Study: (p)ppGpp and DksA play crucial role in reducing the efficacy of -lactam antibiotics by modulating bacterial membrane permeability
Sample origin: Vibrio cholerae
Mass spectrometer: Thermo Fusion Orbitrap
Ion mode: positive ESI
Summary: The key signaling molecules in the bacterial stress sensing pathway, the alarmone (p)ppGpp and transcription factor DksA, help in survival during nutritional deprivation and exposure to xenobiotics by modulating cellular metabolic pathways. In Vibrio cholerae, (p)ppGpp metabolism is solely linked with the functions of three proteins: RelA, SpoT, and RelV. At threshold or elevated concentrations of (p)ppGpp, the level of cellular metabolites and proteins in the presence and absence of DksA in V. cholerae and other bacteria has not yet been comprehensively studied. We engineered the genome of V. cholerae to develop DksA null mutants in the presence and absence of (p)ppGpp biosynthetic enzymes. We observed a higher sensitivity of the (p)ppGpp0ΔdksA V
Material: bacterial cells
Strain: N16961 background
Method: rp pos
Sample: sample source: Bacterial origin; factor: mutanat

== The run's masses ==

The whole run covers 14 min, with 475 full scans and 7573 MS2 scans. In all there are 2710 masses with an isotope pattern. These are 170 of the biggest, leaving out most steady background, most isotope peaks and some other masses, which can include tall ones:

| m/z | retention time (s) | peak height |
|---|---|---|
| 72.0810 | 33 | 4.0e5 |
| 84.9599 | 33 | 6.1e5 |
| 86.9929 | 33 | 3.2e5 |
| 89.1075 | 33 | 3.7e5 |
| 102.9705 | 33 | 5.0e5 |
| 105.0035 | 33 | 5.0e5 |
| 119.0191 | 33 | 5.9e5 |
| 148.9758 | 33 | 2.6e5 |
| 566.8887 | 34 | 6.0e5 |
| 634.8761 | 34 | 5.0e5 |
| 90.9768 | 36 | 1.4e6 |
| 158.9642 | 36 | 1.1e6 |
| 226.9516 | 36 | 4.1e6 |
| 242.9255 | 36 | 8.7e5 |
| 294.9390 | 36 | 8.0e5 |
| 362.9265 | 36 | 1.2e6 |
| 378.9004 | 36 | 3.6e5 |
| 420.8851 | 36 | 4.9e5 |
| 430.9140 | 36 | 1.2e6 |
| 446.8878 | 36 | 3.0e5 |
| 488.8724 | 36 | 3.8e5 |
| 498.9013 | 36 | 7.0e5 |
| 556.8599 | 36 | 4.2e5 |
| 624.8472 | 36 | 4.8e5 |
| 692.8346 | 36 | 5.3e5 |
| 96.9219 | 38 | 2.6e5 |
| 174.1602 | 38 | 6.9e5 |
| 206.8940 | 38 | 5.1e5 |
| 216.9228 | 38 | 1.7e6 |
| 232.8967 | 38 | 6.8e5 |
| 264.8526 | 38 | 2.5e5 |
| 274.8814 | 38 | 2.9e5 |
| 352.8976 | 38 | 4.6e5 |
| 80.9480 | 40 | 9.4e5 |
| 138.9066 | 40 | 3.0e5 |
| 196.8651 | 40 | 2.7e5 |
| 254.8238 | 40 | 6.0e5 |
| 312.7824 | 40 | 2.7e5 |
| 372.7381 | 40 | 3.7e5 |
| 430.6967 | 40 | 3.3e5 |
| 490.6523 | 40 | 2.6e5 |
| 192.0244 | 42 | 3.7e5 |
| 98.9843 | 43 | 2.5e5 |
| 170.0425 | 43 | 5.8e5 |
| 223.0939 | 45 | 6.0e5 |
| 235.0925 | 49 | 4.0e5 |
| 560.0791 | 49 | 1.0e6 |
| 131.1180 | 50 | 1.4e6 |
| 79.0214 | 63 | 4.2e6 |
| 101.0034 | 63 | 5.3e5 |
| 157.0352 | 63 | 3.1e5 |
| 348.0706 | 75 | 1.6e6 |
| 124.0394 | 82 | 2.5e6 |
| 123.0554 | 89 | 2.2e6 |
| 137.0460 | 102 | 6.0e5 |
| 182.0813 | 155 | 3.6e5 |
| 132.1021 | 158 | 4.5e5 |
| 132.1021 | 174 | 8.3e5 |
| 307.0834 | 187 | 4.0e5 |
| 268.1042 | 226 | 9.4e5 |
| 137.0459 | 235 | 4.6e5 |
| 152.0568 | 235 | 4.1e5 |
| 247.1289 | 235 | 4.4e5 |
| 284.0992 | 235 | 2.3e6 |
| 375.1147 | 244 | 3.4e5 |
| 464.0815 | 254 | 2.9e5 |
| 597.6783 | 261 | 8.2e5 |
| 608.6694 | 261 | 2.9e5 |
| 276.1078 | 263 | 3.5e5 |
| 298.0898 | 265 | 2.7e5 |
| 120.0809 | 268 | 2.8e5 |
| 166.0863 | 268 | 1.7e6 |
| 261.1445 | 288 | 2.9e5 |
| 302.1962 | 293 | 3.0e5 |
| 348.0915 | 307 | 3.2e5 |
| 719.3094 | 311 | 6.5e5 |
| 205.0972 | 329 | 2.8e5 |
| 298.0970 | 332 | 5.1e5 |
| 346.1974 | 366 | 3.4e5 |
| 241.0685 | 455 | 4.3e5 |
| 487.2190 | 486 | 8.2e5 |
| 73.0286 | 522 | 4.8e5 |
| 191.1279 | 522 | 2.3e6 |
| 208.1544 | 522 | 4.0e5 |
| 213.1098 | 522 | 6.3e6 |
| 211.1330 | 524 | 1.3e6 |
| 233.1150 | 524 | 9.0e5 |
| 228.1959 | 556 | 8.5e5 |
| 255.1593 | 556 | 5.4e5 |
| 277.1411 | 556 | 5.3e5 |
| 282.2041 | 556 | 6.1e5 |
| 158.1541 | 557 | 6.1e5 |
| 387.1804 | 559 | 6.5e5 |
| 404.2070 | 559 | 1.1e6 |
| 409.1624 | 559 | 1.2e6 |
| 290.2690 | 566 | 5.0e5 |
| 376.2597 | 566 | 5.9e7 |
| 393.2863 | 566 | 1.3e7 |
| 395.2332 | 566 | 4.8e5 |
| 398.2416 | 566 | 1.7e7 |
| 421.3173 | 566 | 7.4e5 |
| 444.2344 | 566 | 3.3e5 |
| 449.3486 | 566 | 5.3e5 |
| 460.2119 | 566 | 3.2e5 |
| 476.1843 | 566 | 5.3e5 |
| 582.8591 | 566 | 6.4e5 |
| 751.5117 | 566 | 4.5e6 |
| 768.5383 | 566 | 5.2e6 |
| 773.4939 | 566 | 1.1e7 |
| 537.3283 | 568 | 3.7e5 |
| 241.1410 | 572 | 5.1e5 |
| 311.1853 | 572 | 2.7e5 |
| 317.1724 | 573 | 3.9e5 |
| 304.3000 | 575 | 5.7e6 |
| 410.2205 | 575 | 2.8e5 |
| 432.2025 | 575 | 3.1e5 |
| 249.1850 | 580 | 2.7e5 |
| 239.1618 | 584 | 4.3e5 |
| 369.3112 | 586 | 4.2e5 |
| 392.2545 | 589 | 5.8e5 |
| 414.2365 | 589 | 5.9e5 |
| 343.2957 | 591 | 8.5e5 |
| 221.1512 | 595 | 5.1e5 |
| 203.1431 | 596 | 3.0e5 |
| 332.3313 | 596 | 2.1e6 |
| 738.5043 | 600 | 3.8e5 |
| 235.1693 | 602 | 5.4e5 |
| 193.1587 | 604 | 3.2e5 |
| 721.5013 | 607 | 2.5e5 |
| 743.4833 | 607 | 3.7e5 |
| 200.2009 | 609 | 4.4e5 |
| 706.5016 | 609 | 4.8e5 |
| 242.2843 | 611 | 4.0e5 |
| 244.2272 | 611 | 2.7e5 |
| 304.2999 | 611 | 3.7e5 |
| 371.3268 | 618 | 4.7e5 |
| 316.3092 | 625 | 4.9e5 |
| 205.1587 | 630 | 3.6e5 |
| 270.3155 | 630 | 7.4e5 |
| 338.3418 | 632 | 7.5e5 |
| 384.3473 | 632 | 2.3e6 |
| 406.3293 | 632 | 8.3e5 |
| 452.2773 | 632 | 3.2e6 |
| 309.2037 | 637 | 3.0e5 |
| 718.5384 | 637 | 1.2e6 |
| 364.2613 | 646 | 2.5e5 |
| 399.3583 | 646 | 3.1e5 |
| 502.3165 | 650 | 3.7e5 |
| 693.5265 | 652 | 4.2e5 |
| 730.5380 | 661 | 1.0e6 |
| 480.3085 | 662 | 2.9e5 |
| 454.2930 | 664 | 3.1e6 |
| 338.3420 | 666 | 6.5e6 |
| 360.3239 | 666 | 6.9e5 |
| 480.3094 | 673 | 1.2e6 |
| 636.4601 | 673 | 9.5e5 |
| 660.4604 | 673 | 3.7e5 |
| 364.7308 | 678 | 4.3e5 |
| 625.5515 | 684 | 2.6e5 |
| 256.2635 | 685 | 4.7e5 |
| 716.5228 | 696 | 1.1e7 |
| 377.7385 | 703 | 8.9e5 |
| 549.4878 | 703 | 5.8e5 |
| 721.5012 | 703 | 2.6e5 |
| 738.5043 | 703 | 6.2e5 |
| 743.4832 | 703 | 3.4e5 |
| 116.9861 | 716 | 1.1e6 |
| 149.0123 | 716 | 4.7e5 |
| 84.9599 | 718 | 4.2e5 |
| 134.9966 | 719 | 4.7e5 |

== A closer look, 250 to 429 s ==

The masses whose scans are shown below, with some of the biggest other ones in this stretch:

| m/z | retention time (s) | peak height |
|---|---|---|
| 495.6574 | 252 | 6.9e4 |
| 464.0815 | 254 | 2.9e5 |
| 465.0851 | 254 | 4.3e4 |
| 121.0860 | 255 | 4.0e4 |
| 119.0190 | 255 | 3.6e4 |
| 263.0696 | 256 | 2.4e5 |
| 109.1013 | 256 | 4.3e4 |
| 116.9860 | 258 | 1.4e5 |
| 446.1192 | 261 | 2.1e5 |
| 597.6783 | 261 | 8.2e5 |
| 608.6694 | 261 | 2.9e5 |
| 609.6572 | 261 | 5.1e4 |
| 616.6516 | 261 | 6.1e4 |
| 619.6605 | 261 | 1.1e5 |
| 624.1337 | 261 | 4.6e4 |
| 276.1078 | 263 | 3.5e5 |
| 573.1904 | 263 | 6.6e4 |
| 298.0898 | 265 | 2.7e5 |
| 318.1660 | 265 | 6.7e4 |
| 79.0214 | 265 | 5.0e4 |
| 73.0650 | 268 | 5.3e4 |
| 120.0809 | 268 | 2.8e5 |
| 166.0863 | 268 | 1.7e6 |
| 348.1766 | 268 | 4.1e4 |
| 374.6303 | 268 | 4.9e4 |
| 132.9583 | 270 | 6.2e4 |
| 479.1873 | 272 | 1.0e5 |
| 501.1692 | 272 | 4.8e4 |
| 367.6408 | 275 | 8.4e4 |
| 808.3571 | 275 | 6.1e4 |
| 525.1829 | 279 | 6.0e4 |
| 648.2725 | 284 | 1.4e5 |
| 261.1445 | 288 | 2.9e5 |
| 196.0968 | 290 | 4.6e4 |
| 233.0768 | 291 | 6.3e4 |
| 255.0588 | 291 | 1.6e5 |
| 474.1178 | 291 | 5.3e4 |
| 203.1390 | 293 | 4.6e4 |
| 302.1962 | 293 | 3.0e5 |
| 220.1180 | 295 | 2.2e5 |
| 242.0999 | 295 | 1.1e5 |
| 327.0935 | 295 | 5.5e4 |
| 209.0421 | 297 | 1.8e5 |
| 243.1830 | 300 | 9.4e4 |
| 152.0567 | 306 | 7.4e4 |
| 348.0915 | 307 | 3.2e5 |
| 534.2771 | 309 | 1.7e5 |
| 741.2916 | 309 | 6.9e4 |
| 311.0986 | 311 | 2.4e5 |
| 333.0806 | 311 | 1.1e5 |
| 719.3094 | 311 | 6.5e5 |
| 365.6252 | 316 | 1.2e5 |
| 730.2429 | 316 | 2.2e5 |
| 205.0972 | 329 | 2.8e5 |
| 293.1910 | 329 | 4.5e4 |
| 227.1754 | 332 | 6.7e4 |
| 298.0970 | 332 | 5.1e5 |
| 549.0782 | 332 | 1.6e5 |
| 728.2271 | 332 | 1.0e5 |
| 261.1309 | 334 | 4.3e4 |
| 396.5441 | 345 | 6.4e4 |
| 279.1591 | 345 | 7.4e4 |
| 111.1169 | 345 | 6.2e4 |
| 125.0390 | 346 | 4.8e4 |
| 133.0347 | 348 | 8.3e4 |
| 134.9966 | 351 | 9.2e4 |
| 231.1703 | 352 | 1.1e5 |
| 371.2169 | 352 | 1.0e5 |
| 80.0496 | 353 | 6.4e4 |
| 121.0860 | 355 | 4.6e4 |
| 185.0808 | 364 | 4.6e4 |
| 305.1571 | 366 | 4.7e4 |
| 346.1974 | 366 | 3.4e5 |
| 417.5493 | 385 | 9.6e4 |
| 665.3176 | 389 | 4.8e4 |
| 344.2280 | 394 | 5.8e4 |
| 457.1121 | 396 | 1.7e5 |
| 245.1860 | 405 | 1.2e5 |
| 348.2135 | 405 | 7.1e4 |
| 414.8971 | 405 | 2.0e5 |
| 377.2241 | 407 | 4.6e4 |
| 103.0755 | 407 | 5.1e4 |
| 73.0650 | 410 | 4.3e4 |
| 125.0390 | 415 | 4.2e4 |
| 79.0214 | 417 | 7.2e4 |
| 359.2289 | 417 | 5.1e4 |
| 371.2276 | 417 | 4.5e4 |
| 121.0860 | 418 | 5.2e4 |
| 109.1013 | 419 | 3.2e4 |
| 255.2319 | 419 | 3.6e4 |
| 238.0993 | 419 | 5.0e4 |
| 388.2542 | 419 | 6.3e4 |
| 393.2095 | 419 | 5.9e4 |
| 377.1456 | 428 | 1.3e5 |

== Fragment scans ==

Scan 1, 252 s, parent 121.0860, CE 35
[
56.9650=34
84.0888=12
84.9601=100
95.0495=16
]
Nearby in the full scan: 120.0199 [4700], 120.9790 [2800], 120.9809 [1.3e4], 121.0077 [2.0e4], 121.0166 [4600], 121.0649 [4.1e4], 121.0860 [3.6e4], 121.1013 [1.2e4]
Tentative composition C5H13O3+. Some main peaks are unassigned, so the spectrum may be mixed. The spectrum may be mixed.

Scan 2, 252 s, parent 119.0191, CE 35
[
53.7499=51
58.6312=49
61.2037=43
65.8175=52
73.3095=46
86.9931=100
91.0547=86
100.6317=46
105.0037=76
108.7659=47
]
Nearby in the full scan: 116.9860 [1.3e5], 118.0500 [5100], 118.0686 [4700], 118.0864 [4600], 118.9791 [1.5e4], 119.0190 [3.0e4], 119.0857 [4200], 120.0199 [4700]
Likely magnesium adduct ion: MgC2H7O4+.

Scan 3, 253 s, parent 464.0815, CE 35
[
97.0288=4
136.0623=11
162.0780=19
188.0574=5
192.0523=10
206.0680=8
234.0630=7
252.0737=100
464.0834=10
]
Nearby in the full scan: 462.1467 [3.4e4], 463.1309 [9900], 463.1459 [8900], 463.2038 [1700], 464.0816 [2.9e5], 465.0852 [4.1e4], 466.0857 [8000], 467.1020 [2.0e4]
C14H18N5O11P, seen as [M+H]+. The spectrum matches 2-[[9-[(2S,3S,4R,5R)-3,4-dihydroxy-5-(phosphonooxymethyl)oxolan-2-yl]purin-6-yl]amino]butanedioic acid, O=C(O)CC(Nc1ncnc2c1ncn2C1OC(COP(=O)(O)O)C(O)C1O)C(=O)O (MSI level 2).
Peak formulas, by exact mass:
- 464.0834 = C14H19N5O11P+ (precursor)
- 252.0737 = C9H10N5O4+
- 234.0630 = C9H8N5O3+
- 206.0680 = C8H8N5O2+
- 192.0523 = C7H6N5O2+
- 188.0574 = C8H6N5O+
- 162.0780 = C7H8N5+
- 136.0623 = C5H6N5+ protonated adenine
- 97.0288 = C5H5O2+

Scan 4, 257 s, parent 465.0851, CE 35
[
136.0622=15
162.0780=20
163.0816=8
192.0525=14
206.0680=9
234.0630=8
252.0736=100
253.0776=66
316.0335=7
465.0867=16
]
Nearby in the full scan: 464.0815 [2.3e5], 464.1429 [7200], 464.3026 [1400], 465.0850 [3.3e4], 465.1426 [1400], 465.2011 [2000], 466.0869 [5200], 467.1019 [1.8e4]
Likely N(6)-(1,2-dicarboxyethyl)-AMP, O=C(O)CC(Nc1ncnc2c1ncn2C1OC(COP(=O)(O)O)C(O)C1O)C(=O)O (C14H18N5O11P, [M+H]+). The selected precursor is its M+1 isotope peak.

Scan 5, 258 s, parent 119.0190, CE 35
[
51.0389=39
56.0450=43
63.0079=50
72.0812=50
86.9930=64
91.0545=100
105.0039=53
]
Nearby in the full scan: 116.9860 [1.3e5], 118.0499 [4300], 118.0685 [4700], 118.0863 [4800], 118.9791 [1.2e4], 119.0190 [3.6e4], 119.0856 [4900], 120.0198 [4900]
Likely magnesium adduct ion: MgC2H7O4+. This scan alone may not settle the call.

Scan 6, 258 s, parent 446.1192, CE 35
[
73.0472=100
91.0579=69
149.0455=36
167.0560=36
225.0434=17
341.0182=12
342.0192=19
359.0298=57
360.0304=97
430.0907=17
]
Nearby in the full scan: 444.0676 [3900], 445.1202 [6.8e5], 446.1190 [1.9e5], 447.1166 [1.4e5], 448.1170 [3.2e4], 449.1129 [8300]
Likely siloxane background ion.

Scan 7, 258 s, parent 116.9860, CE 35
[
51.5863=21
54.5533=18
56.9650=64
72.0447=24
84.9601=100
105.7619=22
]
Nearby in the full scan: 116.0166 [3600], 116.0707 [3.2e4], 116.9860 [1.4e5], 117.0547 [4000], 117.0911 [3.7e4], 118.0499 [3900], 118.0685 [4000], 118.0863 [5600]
Likely inorganic or metal-containing ion. This scan alone may not settle the call.

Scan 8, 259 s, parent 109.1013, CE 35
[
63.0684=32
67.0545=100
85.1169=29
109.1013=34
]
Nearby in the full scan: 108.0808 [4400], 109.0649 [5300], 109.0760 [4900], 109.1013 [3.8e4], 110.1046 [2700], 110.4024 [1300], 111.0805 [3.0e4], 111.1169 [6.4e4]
Tentative composition C8H13+. Possibly formed in the source.
Peak formulas, by exact mass:
- 109.1013 = C8H13+ (precursor)
- 67.0545 = C5H7+

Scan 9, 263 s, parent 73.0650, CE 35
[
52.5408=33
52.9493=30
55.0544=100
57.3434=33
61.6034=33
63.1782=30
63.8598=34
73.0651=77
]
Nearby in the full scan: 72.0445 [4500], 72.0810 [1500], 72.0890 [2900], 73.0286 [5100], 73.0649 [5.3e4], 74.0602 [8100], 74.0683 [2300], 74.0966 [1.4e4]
The ion is C4H9O+. Some main peaks are unassigned, so the spectrum may be mixed.

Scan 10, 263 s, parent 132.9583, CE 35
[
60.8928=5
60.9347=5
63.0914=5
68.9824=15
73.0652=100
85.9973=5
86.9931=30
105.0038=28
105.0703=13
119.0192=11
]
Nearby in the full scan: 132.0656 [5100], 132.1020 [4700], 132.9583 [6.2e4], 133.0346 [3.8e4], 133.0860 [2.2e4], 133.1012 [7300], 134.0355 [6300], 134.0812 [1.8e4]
No confident match or formula. The spectrum may be mixed.

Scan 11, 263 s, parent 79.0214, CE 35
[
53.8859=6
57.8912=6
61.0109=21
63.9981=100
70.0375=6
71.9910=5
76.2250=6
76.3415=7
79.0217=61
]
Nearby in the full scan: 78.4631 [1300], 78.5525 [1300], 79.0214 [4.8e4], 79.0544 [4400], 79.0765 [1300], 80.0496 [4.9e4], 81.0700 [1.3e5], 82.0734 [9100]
Tentative composition C2H7OS+.
Peak formulas, by exact mass:
- 79.0217 = C2H7OS+ (precursor)
- 61.0109 = C2H5S+
Ranked candidates for C2H6OS [M+H]+:
- 7% Dimethyl sulfoxide, C[S+](C)[O-]
- 4% 2-Mercaptoethanol, OCCS
- 89% not listed

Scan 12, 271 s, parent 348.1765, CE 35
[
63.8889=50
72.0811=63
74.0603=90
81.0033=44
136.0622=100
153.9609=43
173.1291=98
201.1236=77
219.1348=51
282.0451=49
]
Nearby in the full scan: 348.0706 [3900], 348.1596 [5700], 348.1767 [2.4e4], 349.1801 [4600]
C14H26N3O7+; most likely C14H25N3O7 as [M+H]+. No structure assigned. This scan alone may not settle the call.
Peak formulas, by exact mass:
- 219.1348 = C9H19N2O4+
- 201.1236 = C9H17N2O3+
- 173.1291 = C8H17N2O2+
- 74.0603 = C3H8NO+
- 72.0811 = C4H10N+

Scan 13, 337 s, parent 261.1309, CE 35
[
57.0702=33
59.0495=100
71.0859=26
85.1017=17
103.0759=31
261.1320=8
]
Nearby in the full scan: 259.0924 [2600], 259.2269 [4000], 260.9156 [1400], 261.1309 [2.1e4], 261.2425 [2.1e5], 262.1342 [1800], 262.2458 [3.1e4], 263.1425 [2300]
Likely pentaethylene glycol, OCCOCCOCCOCCOCCO (C10H22O6, [M+Na]+). This ion alone may not settle the call. The spectrum may be mixed.
Peak formulas, by exact mass:
- 261.1320 = C10H22NaO6+ (precursor)
- 103.0759 = C5H11O2+
- 85.1017 = C6H13+
- 71.0859 = C5H11+
- 59.0495 = C3H7O+
- 57.0702 = C4H9+

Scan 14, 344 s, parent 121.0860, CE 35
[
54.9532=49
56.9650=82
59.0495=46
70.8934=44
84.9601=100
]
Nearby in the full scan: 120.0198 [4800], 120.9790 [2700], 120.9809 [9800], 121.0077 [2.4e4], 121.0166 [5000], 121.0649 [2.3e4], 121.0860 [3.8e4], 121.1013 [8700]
C5H13O3+; most likely C5H12O3 as [M+H]+. No structure assigned. Some main peaks are unassigned, so the spectrum may be mixed. The spectrum may be mixed.

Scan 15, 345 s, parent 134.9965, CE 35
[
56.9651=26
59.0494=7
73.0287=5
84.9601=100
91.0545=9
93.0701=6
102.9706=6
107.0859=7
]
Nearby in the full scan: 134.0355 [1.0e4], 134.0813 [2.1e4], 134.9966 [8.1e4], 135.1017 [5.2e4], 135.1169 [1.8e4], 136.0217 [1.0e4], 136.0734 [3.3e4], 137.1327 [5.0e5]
Likely calcium adduct ion: CaC2H7O4+. The spectrum may be mixed.

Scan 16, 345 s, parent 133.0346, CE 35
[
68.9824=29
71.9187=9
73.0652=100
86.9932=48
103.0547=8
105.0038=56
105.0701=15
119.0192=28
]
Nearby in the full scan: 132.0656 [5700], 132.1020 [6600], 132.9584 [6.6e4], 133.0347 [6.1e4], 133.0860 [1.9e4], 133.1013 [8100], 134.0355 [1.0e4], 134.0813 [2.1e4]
Likely magnesium adduct ion: MgC3H9O4+. The spectrum may be mixed.

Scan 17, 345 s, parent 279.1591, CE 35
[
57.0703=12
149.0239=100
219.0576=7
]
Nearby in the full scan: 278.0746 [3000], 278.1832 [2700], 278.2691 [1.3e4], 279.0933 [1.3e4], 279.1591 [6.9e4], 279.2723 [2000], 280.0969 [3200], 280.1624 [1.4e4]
[M+H]+ of C16H22O4; probably Dibutyl phthalate, CCCCOC(=O)c1ccccc1C(=O)OCCCC or a near isomer. Likely class: Benzene and substituted derivatives.
Peak formulas, by exact mass:
- 149.0239 = C8H5O3+
- 57.0703 = C4H9+

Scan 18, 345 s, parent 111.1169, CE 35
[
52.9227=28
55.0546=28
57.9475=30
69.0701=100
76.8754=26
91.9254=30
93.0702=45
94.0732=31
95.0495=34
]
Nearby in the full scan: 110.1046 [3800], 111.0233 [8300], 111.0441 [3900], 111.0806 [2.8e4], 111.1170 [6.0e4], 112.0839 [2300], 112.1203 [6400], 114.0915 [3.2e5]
The ion is C8H15+.

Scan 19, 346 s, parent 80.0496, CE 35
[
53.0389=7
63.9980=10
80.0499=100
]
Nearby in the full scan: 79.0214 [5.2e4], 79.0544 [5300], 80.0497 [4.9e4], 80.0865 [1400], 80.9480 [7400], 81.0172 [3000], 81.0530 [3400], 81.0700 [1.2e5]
Tentative composition C5H6N+.

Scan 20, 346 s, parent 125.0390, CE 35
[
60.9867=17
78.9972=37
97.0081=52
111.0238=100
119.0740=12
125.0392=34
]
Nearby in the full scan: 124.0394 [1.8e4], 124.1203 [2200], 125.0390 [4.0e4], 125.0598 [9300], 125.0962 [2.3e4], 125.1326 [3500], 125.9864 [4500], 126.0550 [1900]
Likely aluminium adduct ion: AlC2H10O4+.

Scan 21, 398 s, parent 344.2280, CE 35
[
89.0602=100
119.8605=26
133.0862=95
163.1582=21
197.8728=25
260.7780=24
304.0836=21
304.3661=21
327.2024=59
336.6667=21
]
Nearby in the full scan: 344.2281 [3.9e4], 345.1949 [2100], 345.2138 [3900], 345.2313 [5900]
[M+NH4]+ of C14H30O8; best candidate, uncertain: heptaethylene glycol, OCCOCCOCCOCCOCCOCCOCCO.
Peak formulas, by exact mass:
- 327.2024 = C14H31O8+
- 133.0862 = C6H13O3+
- 89.0602 = C4H9O2+
Ranked candidates for C14H30O8 [M+NH4]+:
- 64% heptaethylene glycol, OCCOCCOCCOCCOCCOCCOCCO
- 36% not listed

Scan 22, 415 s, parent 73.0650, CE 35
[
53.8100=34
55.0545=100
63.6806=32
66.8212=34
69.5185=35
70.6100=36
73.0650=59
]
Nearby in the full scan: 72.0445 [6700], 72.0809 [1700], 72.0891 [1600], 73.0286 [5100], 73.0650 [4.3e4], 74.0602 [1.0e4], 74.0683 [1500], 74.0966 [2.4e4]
The ion is C4H9O+. This scan alone may not settle the call.

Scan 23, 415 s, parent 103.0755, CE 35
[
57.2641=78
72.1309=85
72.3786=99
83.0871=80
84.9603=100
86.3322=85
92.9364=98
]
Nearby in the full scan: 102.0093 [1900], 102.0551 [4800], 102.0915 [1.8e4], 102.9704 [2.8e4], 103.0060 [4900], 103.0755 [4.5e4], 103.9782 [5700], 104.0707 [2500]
C5H11O2+; most likely C5H10O2 as [M+H]+. No structure assigned. Some main peaks are unassigned, so the spectrum may be mixed.

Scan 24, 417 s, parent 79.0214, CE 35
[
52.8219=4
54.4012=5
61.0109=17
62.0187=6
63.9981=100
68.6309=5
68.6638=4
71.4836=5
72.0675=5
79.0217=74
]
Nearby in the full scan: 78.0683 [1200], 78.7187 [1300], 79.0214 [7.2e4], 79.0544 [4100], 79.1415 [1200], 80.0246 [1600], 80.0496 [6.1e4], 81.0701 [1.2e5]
Dimethyl sulfoxide, C[S+](C)[O-]; C2H6OS, [M+H]+. No standard was run.
Peak formulas, by exact mass:
- 79.0217 = C2H7OS+ (precursor)
- 61.0109 = C2H5S+
Ranked candidates for C2H6OS [M+H]+:
- 90% Dimethyl sulfoxide, C[S+](C)[O-]
- 10% not listed

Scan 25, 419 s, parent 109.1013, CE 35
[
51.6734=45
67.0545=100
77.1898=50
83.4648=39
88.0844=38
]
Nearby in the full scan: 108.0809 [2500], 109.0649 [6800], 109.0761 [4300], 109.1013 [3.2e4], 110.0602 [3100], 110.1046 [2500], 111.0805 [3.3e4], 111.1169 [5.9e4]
The ion is C8H13+. This scan alone may not settle the call.

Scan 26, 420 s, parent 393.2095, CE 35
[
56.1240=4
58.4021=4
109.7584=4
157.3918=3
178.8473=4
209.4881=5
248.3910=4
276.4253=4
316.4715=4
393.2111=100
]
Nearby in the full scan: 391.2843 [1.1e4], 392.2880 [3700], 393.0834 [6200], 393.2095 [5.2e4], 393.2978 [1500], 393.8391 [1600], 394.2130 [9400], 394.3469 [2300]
Tentative composition C16H34NaO9+. This ion alone may not settle the call.

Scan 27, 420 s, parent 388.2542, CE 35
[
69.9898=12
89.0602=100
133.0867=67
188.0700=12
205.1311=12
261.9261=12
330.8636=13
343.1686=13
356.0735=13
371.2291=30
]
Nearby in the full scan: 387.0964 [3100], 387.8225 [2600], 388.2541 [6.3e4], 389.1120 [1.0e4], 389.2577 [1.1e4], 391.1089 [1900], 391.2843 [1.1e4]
Elutes with scan 26, and the two masses fit one molecule, C16H34O9, as [M+Na]+ there and [M+NH4]+ here. [M+NH4]+ of C16H34O9; best candidate, uncertain: Octaethylene glycol, OCCOCCOCCOCCOCCOCCOCCOCCO. This scan alone may not settle the call.
Peak formulas, by exact mass:
- 371.2291 = C16H35O9+
- 133.0867 = C6H13O3+
- 89.0602 = C4H9O2+
Ranked candidates for C16H34O9 [M+NH4]+:
- 66% Octaethylene glycol, OCCOCCOCCOCCOCCOCCOCCOCCO
- 34% not listed

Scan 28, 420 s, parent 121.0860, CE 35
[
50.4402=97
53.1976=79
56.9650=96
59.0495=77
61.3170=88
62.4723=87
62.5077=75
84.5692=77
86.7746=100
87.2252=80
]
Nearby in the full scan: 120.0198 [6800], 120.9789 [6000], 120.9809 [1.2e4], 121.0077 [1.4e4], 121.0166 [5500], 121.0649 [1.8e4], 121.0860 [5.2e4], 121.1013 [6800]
The ion is C5H13O3+. This scan alone may not settle the call. Some main peaks are unassigned, so the spectrum may be mixed. The spectrum may be mixed.

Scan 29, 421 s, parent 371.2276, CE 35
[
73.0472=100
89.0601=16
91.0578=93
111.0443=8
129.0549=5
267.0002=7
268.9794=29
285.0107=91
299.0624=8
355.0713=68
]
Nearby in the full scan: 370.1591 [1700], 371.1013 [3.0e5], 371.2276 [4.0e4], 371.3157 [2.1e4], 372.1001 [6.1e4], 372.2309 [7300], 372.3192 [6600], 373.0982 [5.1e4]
Elutes with scan 27, and together they fit one molecule, C16H34O9, as [M+NH4]+ there and [M+H]+ here. Going by this scan only: Likely siloxane background ion. The spectrum may be mixed.

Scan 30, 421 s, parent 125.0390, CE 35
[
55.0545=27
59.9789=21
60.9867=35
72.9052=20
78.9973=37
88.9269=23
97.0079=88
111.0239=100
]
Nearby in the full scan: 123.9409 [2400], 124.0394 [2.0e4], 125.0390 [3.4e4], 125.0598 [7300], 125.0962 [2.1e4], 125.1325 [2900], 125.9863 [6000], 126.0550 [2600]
Likely aluminium adduct ion: AlC2H10O4+.

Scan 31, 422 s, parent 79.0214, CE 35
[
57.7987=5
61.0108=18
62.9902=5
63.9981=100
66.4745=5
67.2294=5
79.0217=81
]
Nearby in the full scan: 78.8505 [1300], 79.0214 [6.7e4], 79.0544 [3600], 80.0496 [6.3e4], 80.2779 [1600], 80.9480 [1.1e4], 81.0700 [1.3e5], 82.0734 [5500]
Dimethyl sulfoxide, C[S+](C)[O-]; C2H6OS, [M+H]+. No standard was run.
Peak formulas, by exact mass:
- 79.0217 = C2H7OS+ (precursor)
- 62.9902 = CH3OS+
- 61.0108 = C2H5S+
Ranked candidates for C2H6OS [M+H]+:
- 91% Dimethyl sulfoxide, C[S+](C)[O-]
- 9% not listed

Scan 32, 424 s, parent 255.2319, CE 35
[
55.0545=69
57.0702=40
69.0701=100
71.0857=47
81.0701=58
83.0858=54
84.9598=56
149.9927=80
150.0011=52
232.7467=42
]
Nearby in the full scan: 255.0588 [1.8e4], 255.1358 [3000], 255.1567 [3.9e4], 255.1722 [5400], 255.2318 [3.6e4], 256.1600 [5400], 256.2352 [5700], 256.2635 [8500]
The ion is C16H31O2+. The spectrum may be mixed.

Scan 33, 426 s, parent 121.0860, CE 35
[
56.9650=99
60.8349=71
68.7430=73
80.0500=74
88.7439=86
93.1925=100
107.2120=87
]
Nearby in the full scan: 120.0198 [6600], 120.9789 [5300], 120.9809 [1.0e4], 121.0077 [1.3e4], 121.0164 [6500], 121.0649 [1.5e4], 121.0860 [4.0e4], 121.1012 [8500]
The ion is C5H13O3+. This scan alone may not settle the call. Some main peaks are unassigned, so the spectrum may be mixed. The spectrum may be mixed.

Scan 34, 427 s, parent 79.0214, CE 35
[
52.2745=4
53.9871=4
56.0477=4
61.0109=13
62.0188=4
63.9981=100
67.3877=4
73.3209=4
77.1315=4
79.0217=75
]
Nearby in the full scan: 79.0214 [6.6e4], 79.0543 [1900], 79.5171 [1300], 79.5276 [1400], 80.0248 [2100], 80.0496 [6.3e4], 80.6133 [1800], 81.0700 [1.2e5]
Likely Dimethyl sulfoxide, C[S+](C)[O-] (C2H6OS, [M+H]+). This scan alone may not settle the call.
Peak formulas, by exact mass:
- 79.0217 = C2H7OS+ (precursor)
- 61.0109 = C2H5S+
Ranked candidates for C2H6OS [M+H]+:
- 84% Dimethyl sulfoxide, C[S+](C)[O-]
- 16% not listed

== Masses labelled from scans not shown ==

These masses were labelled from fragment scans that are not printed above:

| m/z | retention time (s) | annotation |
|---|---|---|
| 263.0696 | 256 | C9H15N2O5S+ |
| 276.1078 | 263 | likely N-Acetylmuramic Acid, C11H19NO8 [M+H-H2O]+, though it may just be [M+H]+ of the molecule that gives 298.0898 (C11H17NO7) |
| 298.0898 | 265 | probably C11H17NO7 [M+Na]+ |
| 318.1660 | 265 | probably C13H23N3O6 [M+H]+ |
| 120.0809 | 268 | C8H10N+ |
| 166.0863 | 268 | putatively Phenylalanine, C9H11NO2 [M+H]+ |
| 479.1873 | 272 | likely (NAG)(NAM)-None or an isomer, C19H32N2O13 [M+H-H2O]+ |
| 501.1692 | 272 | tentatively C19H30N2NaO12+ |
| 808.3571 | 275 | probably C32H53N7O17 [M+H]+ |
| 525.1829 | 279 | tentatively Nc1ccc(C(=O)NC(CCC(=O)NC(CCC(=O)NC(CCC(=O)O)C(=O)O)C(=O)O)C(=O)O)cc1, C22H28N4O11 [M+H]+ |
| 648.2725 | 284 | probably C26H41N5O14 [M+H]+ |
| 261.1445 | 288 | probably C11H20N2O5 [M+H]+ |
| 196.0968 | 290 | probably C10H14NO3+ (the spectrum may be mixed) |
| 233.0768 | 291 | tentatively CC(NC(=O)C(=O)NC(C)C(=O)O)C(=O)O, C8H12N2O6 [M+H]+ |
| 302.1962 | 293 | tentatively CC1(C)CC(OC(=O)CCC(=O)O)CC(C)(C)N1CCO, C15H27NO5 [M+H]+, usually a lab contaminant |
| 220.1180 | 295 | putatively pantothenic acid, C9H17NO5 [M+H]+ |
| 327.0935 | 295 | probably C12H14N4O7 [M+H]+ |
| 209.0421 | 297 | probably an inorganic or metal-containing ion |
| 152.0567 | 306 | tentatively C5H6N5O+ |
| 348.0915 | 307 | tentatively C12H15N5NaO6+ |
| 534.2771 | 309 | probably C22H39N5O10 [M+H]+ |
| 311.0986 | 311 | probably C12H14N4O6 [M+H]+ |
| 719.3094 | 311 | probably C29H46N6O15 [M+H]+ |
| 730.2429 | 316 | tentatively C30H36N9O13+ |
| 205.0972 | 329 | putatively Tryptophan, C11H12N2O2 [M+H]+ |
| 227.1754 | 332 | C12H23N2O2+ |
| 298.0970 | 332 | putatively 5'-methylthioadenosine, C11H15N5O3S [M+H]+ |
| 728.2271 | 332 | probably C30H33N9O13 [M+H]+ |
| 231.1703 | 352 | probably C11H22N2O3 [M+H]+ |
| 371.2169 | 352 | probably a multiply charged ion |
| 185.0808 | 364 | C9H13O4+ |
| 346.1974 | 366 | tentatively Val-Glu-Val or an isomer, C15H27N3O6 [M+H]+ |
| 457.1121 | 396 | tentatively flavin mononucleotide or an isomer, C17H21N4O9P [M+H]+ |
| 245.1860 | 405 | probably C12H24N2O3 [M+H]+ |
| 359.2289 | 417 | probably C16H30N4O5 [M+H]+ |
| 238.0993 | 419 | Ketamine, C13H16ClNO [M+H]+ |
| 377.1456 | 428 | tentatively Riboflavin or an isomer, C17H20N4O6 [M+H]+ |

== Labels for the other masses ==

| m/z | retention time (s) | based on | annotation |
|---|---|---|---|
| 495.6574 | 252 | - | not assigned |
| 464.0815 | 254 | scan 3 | putatively 2-[[9-[(2S,3S,4R,5R)-3,4-dihydroxy-5-(phosphonooxymethyl)oxolan-2-yl]purin-6-yl]amino]butanedioic acid, C14H18N5O11P [M+H]+ |
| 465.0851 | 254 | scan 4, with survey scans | probably an isotope peak of 464.0815 |
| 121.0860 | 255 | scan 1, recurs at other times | tentatively C5H13O3+ (the spectrum may be mixed) (perhaps background, or a peak's tail) |
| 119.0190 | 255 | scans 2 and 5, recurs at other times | probably a magnesium adduct ion (perhaps background, or a peak's tail) |
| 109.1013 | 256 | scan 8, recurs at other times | tentatively C8H13+ (perhaps background, or a peak's tail) |
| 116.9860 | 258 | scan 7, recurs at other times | probably an inorganic or metal-containing ion (perhaps background, or a peak's tail) |
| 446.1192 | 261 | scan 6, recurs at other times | probably a siloxane background ion (perhaps background, or a peak's tail) |
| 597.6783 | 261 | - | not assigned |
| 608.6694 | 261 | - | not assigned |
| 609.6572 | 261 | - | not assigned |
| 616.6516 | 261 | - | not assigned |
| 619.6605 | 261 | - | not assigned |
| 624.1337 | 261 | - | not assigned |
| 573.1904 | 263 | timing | probably [2M+Na]+ of the molecule that gives 298.0898 (C11H17NO7) |
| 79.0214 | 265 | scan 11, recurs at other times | tentatively C2H7OS+ (perhaps background, or a peak's tail) |
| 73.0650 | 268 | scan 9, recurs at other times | probably C4H9O+ (the spectrum may be mixed) (perhaps background, or a peak's tail) |
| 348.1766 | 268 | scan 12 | probably C14H25N3O7 [M+H]+ |
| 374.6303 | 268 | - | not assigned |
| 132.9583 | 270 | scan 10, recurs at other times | not assigned (perhaps background, or a peak's tail) |
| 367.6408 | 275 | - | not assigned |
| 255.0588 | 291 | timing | probably [M+Na]+ of the molecule that gives 233.0768 (tentatively CC(NC(=O)C(=O)NC(C)C(=O)O)C(=O)O) |
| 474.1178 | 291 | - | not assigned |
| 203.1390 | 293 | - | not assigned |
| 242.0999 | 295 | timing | probably [M+Na]+ of the molecule that gives 220.1180 (putatively pantothenic acid) |
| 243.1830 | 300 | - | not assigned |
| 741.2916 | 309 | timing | probably [M+Na]+ of the molecule that gives 719.3094 (C29H46N6O15) |
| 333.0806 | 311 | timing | probably [M+Na]+ of the molecule that gives 311.0986 (C12H14N4O6) |
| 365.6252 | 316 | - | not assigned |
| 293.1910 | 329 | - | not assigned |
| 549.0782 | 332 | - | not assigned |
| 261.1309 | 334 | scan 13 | likely pentaethylene glycol, C10H22O6 [M+Na]+ (the spectrum may be mixed), usually a lab contaminant |
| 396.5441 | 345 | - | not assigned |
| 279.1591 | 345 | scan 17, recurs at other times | likely Dibutyl phthalate or an isomer, C16H22O4 [M+H]+, usually a lab contaminant (perhaps background, or a peak's tail) |
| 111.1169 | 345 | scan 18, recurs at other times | probably C8H15+ (perhaps background, or a peak's tail) |
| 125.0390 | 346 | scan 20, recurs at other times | probably an aluminium adduct ion (perhaps background, or a peak's tail) |
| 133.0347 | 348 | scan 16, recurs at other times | probably a magnesium adduct ion (perhaps background, or a peak's tail) |
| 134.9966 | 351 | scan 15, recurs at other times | probably a calcium adduct ion (perhaps background, or a peak's tail) |
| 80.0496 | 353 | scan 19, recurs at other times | tentatively C5H6N+ (perhaps background, or a peak's tail) |
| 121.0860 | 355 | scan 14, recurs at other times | probably C5H12O3 [M+H]+ (the spectrum may be mixed) (perhaps background, or a peak's tail) |
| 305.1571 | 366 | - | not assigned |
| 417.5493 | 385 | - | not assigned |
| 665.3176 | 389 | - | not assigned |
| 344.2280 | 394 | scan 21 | tentatively heptaethylene glycol, C14H30O8 [M+NH4]+, usually a lab contaminant |
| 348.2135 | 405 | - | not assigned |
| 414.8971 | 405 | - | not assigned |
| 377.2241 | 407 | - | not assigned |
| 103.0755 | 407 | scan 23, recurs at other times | probably C5H10O2 [M+H]+ (the spectrum may be mixed) (perhaps background, or a peak's tail) |
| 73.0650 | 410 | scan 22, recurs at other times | probably C4H9O+ (perhaps background, or a peak's tail) |
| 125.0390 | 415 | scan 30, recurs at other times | probably an aluminium adduct ion (perhaps background, or a peak's tail) |
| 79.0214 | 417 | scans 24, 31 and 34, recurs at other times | Dimethyl sulfoxide, C2H6OS [M+H]+, usually a lab contaminant (perhaps background, or a peak's tail) |
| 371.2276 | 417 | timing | probably [M+H]+ of the molecule that gives 388.2542 (tentatively Octaethylene glycol), usually a lab contaminant |
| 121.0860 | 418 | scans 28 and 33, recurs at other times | probably C5H13O3+ (the spectrum may be mixed) (perhaps background, or a peak's tail) |
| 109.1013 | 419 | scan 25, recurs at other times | probably C8H13+ (perhaps background, or a peak's tail) |
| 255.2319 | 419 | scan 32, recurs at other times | probably C16H31O2+ (the spectrum may be mixed) (perhaps background, or a peak's tail) |
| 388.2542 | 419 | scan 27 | tentatively Octaethylene glycol, C16H34O9 [M+NH4]+, usually a lab contaminant |
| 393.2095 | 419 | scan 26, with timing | probably [M+Na]+ of the molecule that gives 388.2542 (tentatively Octaethylene glycol), usually a lab contaminant |

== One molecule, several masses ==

- At 265 s, 2 masses probably come from one molecule, C11H17NO7: 298.0898 [M+Na]+ and 573.1904 [2M+Na]+.
- At 291 s, 2 masses probably come from one molecule, tentatively CC(NC(=O)C(=O)NC(C)C(=O)O)C(=O)O (C8H12N2O6): 233.0768 [M+H]+ and 255.0588 [M+Na]+.
- At 295 s, 2 masses probably come from one molecule, putatively pantothenic acid (C9H17NO5): 220.1180 [M+H]+ and 242.0999 [M+Na]+.
- At 311 s, 2 masses probably come from one molecule, C29H46N6O15: 719.3094 [M+H]+ and 741.2916 [M+Na]+.
- At 311 s, 2 masses probably come from one molecule, C12H14N4O6: 311.0986 [M+H]+ and 333.0806 [M+Na]+.
- At 419 s, 3 masses probably come from one molecule, tentatively Octaethylene glycol (C16H34O9), usually a lab contaminant: 388.2542 [M+NH4]+, 371.2276 [M+H]+ and 393.2095 [M+Na]+.